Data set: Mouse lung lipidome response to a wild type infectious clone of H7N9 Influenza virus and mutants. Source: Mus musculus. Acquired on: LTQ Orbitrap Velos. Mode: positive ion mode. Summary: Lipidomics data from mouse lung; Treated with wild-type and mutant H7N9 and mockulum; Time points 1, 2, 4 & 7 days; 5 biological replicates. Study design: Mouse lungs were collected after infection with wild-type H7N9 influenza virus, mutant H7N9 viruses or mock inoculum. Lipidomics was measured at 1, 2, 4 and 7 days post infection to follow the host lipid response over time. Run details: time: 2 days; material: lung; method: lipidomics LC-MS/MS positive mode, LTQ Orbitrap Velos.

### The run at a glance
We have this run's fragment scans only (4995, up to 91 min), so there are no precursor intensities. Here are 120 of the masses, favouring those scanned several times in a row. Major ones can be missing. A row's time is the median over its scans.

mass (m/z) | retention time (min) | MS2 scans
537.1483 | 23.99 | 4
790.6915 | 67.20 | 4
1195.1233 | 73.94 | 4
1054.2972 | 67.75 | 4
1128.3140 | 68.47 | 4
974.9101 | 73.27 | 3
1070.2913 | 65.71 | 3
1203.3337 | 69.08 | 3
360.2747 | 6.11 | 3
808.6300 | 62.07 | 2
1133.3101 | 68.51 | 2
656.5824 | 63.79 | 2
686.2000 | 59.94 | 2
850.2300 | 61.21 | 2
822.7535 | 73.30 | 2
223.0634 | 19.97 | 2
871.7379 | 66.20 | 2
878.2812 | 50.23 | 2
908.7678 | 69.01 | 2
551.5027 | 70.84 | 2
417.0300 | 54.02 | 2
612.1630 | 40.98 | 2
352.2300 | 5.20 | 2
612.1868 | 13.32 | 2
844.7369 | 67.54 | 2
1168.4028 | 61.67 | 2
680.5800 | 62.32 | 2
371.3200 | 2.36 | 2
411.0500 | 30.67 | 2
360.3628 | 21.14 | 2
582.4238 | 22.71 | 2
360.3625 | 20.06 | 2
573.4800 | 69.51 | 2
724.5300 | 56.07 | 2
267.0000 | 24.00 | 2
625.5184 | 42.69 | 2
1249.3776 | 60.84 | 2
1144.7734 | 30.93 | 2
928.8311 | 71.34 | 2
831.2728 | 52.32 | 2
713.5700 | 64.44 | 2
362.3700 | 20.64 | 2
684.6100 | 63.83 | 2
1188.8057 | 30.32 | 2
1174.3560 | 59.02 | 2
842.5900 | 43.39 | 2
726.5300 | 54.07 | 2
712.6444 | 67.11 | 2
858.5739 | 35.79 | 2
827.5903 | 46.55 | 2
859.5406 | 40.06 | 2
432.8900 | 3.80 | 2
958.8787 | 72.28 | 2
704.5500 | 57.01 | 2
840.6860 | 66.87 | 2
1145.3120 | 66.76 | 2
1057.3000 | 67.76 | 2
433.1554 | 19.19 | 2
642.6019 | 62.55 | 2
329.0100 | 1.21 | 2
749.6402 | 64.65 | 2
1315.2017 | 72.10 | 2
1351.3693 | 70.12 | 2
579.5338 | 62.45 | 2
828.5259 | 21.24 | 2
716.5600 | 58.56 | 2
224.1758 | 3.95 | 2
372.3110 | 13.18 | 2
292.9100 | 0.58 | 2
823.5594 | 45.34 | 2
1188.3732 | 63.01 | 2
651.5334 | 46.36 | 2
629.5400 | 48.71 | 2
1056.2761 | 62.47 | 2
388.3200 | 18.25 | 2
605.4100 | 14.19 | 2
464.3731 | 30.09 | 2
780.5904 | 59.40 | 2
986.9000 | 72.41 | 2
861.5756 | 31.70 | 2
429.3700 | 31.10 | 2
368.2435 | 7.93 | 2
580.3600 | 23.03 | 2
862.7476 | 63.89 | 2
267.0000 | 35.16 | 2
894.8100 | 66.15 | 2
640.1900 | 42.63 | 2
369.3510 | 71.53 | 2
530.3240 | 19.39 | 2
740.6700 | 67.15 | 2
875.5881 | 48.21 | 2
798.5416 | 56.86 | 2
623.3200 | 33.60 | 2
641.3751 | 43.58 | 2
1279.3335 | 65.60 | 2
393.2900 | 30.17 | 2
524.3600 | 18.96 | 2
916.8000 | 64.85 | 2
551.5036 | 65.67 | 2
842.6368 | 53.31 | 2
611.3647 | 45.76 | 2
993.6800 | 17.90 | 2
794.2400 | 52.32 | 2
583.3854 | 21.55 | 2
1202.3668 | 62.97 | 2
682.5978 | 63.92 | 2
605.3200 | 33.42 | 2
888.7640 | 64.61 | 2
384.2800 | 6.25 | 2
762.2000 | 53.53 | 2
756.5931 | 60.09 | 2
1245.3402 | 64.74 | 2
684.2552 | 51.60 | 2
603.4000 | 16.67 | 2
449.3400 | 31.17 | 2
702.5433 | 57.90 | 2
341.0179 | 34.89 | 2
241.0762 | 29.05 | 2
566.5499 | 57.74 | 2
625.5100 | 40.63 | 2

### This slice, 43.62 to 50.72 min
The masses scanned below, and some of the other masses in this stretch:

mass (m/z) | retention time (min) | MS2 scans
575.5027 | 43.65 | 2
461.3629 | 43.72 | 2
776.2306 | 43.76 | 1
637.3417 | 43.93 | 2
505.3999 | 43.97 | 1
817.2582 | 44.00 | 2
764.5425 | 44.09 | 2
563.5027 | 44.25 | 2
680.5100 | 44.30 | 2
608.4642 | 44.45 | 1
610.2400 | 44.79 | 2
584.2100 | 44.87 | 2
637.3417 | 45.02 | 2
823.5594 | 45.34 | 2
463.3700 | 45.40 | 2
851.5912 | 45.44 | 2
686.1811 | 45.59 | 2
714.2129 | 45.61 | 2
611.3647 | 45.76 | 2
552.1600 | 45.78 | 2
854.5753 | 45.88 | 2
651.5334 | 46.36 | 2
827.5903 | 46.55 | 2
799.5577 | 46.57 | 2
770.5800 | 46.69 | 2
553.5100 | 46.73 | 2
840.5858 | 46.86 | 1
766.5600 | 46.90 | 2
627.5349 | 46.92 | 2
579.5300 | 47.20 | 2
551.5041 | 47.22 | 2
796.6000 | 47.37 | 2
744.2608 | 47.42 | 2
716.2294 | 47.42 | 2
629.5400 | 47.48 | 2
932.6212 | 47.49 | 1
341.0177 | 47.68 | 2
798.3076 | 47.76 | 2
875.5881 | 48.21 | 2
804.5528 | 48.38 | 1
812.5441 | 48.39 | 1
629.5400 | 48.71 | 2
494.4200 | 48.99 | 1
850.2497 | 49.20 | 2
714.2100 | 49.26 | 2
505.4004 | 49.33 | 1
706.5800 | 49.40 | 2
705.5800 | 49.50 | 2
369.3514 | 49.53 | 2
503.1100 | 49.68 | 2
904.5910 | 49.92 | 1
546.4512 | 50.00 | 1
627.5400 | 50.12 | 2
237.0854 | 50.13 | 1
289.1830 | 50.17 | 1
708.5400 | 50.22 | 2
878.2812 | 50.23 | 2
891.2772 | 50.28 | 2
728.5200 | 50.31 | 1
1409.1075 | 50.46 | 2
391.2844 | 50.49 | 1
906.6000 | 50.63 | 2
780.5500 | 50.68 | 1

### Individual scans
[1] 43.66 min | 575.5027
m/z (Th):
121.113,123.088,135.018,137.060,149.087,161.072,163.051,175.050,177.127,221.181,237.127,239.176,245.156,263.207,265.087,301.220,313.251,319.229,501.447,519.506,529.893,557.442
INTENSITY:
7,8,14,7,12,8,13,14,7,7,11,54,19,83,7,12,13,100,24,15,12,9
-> The ion is C37H67O4+. A better scan would help confirm this.

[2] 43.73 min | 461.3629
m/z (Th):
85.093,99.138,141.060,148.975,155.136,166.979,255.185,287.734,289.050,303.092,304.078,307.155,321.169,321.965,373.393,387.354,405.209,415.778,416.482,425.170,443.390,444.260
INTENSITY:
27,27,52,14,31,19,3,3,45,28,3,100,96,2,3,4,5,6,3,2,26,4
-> Tentative composition C29H49O4+. A better scan would help confirm this. Much of the strong signal is not assigned to this ion.

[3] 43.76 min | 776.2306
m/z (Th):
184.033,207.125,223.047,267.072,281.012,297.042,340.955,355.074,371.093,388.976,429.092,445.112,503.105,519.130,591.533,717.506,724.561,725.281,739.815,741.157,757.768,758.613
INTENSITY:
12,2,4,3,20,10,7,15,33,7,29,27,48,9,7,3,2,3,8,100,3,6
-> Reads as siloxane background ion. A better scan would help confirm this. Confidence 0.91.

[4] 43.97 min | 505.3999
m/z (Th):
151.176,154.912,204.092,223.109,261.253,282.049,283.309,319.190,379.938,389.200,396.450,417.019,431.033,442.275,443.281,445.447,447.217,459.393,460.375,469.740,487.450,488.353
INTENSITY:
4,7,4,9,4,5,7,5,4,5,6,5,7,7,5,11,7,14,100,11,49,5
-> Tentative composition C30H53N2O4+. Another ion of the same compound would help confirm this.

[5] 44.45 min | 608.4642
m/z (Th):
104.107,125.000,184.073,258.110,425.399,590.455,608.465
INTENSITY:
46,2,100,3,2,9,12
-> LPC 24:0, C32H66NO7P, [M+H]+; lysophosphatidylcholine by its class-specific fragments. The spectrum gives chain length, not branching or attachment site.
Assigned peaks:
- 104.107: C5H14NO+
- 184.073: C5H15NO4P+
- 590.455: C32H65NO6P+ (H2O lost)
- 608.465: precursor

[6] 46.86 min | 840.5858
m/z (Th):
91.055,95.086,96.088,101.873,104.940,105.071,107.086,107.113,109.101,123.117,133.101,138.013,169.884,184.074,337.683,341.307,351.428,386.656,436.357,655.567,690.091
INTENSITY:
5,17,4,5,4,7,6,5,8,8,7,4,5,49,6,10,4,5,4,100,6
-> Tentative composition C48H84NNaO7P+. This spectrum alone may not be enough to confirm it. Confidence 0.60.
Assigned peaks:
- 91.055: C7H7+
- 95.086: C7H11+
- 105.071: C8H9+
- 107.086: C8H11+
- 109.101: C8H13+
- 123.117: C9H15+
- 133.101: C10H13+

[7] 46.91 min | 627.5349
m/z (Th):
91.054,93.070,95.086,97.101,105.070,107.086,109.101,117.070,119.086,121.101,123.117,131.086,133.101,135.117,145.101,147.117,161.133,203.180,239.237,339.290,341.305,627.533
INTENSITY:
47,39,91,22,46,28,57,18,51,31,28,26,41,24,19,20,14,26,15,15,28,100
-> C41H71O4+; most likely C41H72O5 as [M+H-H2O]+. No structure assigned. Confidence 0.96. Class: Glycerolipids.
Assigned peaks:
- 91.054: C7H7+
- 93.070: C7H9+
- 95.086: C7H11+
- 97.101: C7H13+
- 105.070: C8H9+
- 107.086: C8H11+
- 109.101: C8H13+
- 117.070: C9H9+
- 119.086: C9H11+
- 121.101: C9H13+
- 123.117: C9H15+
- 131.086: C10H11+
- 133.101: C10H13+
- 135.117: C10H15+
- 145.101: C11H13+
- 147.117: C11H15+
- 161.133: C12H17+
- 203.180: C15H23+
- 239.237: C16H31O+
- 339.290: C21H39O3+
- 341.305: C21H41O3+
- 627.533: precursor

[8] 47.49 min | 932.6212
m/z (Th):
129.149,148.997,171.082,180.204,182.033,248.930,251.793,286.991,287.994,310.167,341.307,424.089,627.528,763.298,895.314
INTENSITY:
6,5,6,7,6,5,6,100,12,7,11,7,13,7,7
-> Tentative composition C49H91NO13P+. Confidence 0.52.
Assigned peaks:
- 341.307: C24H39N+•

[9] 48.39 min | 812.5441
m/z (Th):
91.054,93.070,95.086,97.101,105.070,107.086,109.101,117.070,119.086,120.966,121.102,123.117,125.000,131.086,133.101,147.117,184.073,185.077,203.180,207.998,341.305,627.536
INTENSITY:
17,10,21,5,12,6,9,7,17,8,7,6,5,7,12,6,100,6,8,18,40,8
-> C44H79NO10P+; most likely C44H78NO10P as [M+H]+. No structure assigned. Confidence 0.99. Class: Glycerophospholipids.
Assigned peaks:
- 91.054: C7H7+
- 93.070: C7H9+
- 95.086: C7H11+
- 97.101: C7H13+
- 105.070: C8H9+
- 107.086: C8H11+
- 109.101: C8H13+
- 117.070: C9H9+
- 119.086: C9H11+
- 121.102: C9H13+
- 123.117: C9H15+
- 125.000: C2H6O4P+
- 131.086: C10H11+
- 133.101: C10H13+
- 147.117: C11H15+
- 184.073: C5H15NO4P+
- 203.180: C15H23+
- 341.305: C21H41O3+
- 627.536: C41H71O4+ (C3H8NO6P lost)

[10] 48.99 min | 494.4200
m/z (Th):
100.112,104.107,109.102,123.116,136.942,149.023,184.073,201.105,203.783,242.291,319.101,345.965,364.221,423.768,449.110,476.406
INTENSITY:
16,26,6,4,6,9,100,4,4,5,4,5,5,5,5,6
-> Small ions: 109.102 C8H13+, 104.107 C5H14NO+, 100.112 C6H14N+. Formula: undetermined. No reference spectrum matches.

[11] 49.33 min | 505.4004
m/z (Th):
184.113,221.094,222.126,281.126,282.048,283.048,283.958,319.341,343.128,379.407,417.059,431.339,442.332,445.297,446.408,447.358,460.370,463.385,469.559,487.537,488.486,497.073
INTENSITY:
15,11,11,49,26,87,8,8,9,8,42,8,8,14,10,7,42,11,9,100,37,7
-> Tentative composition C30H53N2O4+. A better scan would help confirm this. Much of the strong signal is not assigned to this ion.

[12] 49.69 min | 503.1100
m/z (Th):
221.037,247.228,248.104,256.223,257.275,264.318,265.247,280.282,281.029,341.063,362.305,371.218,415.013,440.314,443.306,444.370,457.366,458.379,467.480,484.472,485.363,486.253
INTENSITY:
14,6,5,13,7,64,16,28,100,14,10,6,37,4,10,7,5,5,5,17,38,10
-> Reads as siloxane background ion. A better scan would help confirm this. Confidence 0.93.

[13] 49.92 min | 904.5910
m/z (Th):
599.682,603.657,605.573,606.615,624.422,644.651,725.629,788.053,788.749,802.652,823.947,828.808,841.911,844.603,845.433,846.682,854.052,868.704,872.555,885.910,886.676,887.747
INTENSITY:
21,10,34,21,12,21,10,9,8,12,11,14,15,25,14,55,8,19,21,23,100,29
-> Tentative composition C47H87NO13P+. Much of the strong signal is not assigned to this ion.

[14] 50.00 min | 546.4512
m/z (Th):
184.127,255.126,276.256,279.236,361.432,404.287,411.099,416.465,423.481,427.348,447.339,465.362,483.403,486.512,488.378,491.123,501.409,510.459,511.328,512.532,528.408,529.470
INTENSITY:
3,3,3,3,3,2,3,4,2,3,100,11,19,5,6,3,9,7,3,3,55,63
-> The ion is C34H60NO4+. A better scan would help confirm this. Much of the strong signal is not assigned to this ion.

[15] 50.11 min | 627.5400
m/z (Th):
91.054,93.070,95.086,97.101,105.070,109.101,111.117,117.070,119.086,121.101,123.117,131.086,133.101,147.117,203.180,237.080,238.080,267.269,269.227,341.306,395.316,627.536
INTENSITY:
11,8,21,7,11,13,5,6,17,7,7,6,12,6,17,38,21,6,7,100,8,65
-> Small ions: 147.117 C11H15+, 133.101 C10H13+, 131.086 C10H11+, 123.117 C9H15+, 121.101 C9H13+, 119.086 C9H11+, 117.070 C9H9+, 111.117 C8H15+, 109.101 C8H13+, 105.070 C8H9+, 97.101 C7H13+, 95.086 C7H11+, 93.070 C7H9+, 91.054 C7H7+. Formula: undetermined. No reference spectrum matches.

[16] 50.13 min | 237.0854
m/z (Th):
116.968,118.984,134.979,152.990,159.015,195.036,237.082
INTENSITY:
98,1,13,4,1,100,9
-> Likely calcium adduct ion: CaC8H21O3S+. Confidence 0.93.

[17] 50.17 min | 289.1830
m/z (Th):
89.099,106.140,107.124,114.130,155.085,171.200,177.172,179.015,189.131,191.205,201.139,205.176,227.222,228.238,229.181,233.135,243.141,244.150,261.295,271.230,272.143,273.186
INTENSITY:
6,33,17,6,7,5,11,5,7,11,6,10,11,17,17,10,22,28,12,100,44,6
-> Mass differences fit C2H6O to 243.141, H3PO4 to 191.205. Formula: undetermined. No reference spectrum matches.

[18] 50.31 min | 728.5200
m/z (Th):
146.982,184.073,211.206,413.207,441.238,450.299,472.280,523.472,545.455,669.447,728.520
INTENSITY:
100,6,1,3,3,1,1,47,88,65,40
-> C38H76NNaO8P+; most likely C38H76NO8P as [M+Na]+. No structure assigned. Confidence 0.90. Class: Glycerophospholipids.
Assigned peaks:
- 146.982: C2H5NaO4P+
- 669.447: C35H67NaO8P+ (C3H9N lost)
- 728.520: precursor

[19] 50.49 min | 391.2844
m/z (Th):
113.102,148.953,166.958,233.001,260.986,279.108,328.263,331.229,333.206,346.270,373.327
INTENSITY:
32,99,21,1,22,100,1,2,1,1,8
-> Tentative composition C24H39O4+. A better scan would help confirm this. Much of the strong signal is not assigned to this ion.

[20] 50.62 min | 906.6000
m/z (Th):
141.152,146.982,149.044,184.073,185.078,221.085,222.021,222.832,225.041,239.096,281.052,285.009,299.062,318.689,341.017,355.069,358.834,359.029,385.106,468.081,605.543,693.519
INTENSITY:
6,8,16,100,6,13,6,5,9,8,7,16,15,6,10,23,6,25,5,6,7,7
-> Reads as siloxane background ion. Confidence 0.95.

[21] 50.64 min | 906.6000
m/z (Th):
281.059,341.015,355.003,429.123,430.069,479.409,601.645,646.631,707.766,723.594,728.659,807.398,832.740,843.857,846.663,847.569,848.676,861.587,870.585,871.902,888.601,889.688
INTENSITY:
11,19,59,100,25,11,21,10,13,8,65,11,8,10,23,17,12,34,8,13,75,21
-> Tentative composition C47H87NO13P+. The selected precursor is its M+2 isotope peak.

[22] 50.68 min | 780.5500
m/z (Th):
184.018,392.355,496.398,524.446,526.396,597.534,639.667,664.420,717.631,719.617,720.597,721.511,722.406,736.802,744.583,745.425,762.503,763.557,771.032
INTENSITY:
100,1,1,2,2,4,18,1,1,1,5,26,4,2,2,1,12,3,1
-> Tentative composition C44H79NO8P+. A better scan would help confirm this. Much of the strong signal is not assigned to this ion.

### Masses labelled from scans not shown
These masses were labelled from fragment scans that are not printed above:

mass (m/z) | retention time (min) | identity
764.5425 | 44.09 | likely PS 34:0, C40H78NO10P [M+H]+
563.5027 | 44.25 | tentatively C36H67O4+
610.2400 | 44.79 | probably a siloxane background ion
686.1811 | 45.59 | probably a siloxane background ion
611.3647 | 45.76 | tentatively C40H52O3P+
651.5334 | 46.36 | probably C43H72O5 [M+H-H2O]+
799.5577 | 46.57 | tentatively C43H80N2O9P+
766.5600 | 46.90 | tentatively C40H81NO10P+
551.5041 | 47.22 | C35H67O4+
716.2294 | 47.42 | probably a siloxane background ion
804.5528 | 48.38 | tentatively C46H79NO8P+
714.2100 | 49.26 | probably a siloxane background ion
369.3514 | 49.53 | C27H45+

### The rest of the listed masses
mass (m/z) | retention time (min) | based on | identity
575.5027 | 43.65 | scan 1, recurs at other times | probably C37H67O4+ (perhaps background, or a peak's tail)
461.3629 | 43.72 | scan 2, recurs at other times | tentatively C29H49O4+ (the spectrum may be mixed) (perhaps background, or a peak's tail)
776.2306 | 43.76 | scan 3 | probably a siloxane background ion
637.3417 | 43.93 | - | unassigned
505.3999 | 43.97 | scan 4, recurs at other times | tentatively C30H53N2O4+ (perhaps background, or a peak's tail)
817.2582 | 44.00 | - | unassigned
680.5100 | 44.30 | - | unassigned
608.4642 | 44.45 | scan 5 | LPC 24:0, C32H66NO7P [M+H]+
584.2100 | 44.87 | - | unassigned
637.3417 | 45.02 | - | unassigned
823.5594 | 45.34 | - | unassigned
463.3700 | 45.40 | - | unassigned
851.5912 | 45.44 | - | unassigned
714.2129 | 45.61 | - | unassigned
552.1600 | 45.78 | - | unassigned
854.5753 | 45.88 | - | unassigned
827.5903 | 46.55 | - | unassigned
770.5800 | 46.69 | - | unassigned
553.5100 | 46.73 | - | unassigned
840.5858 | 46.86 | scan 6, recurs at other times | tentatively C48H84NNaO7P+ (perhaps background, or a peak's tail)
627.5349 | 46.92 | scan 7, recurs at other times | probably C41H72O5 [M+H-H2O]+ (perhaps background, or a peak's tail)
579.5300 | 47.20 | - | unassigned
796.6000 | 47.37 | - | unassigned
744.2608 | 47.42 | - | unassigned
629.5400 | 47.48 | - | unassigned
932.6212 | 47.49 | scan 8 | tentatively C49H91NO13P+
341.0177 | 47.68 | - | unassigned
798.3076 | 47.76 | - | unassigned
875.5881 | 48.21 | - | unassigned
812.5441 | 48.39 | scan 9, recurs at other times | probably C44H78NO10P [M+H]+ (perhaps background, or a peak's tail)
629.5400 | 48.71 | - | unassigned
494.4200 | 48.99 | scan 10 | unassigned
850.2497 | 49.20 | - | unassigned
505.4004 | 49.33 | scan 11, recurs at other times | tentatively C30H53N2O4+ (the spectrum may be mixed) (perhaps background, or a peak's tail)
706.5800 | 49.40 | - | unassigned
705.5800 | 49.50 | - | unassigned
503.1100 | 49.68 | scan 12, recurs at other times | probably a siloxane background ion (perhaps background, or a peak's tail)
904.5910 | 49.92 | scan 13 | tentatively C47H87NO13P+ (the spectrum may be mixed)
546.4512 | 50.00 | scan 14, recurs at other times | probably C34H60NO4+ (the spectrum may be mixed) (perhaps background, or a peak's tail)
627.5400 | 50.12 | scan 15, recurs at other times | unassigned (perhaps background, or a peak's tail)
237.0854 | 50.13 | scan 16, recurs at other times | probably a calcium adduct ion (perhaps background, or a peak's tail)
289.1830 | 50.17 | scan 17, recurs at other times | unassigned (perhaps background, or a peak's tail)
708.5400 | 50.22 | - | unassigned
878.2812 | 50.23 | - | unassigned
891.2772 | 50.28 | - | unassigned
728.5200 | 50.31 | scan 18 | probably C38H76NO8P [M+Na]+
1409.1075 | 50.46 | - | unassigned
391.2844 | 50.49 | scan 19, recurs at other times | tentatively C24H39O4+ (the spectrum may be mixed) (perhaps background, or a peak's tail)
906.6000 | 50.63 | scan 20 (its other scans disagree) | probably a siloxane background ion
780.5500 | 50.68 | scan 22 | tentatively C44H79NO8P+ (the spectrum may be mixed)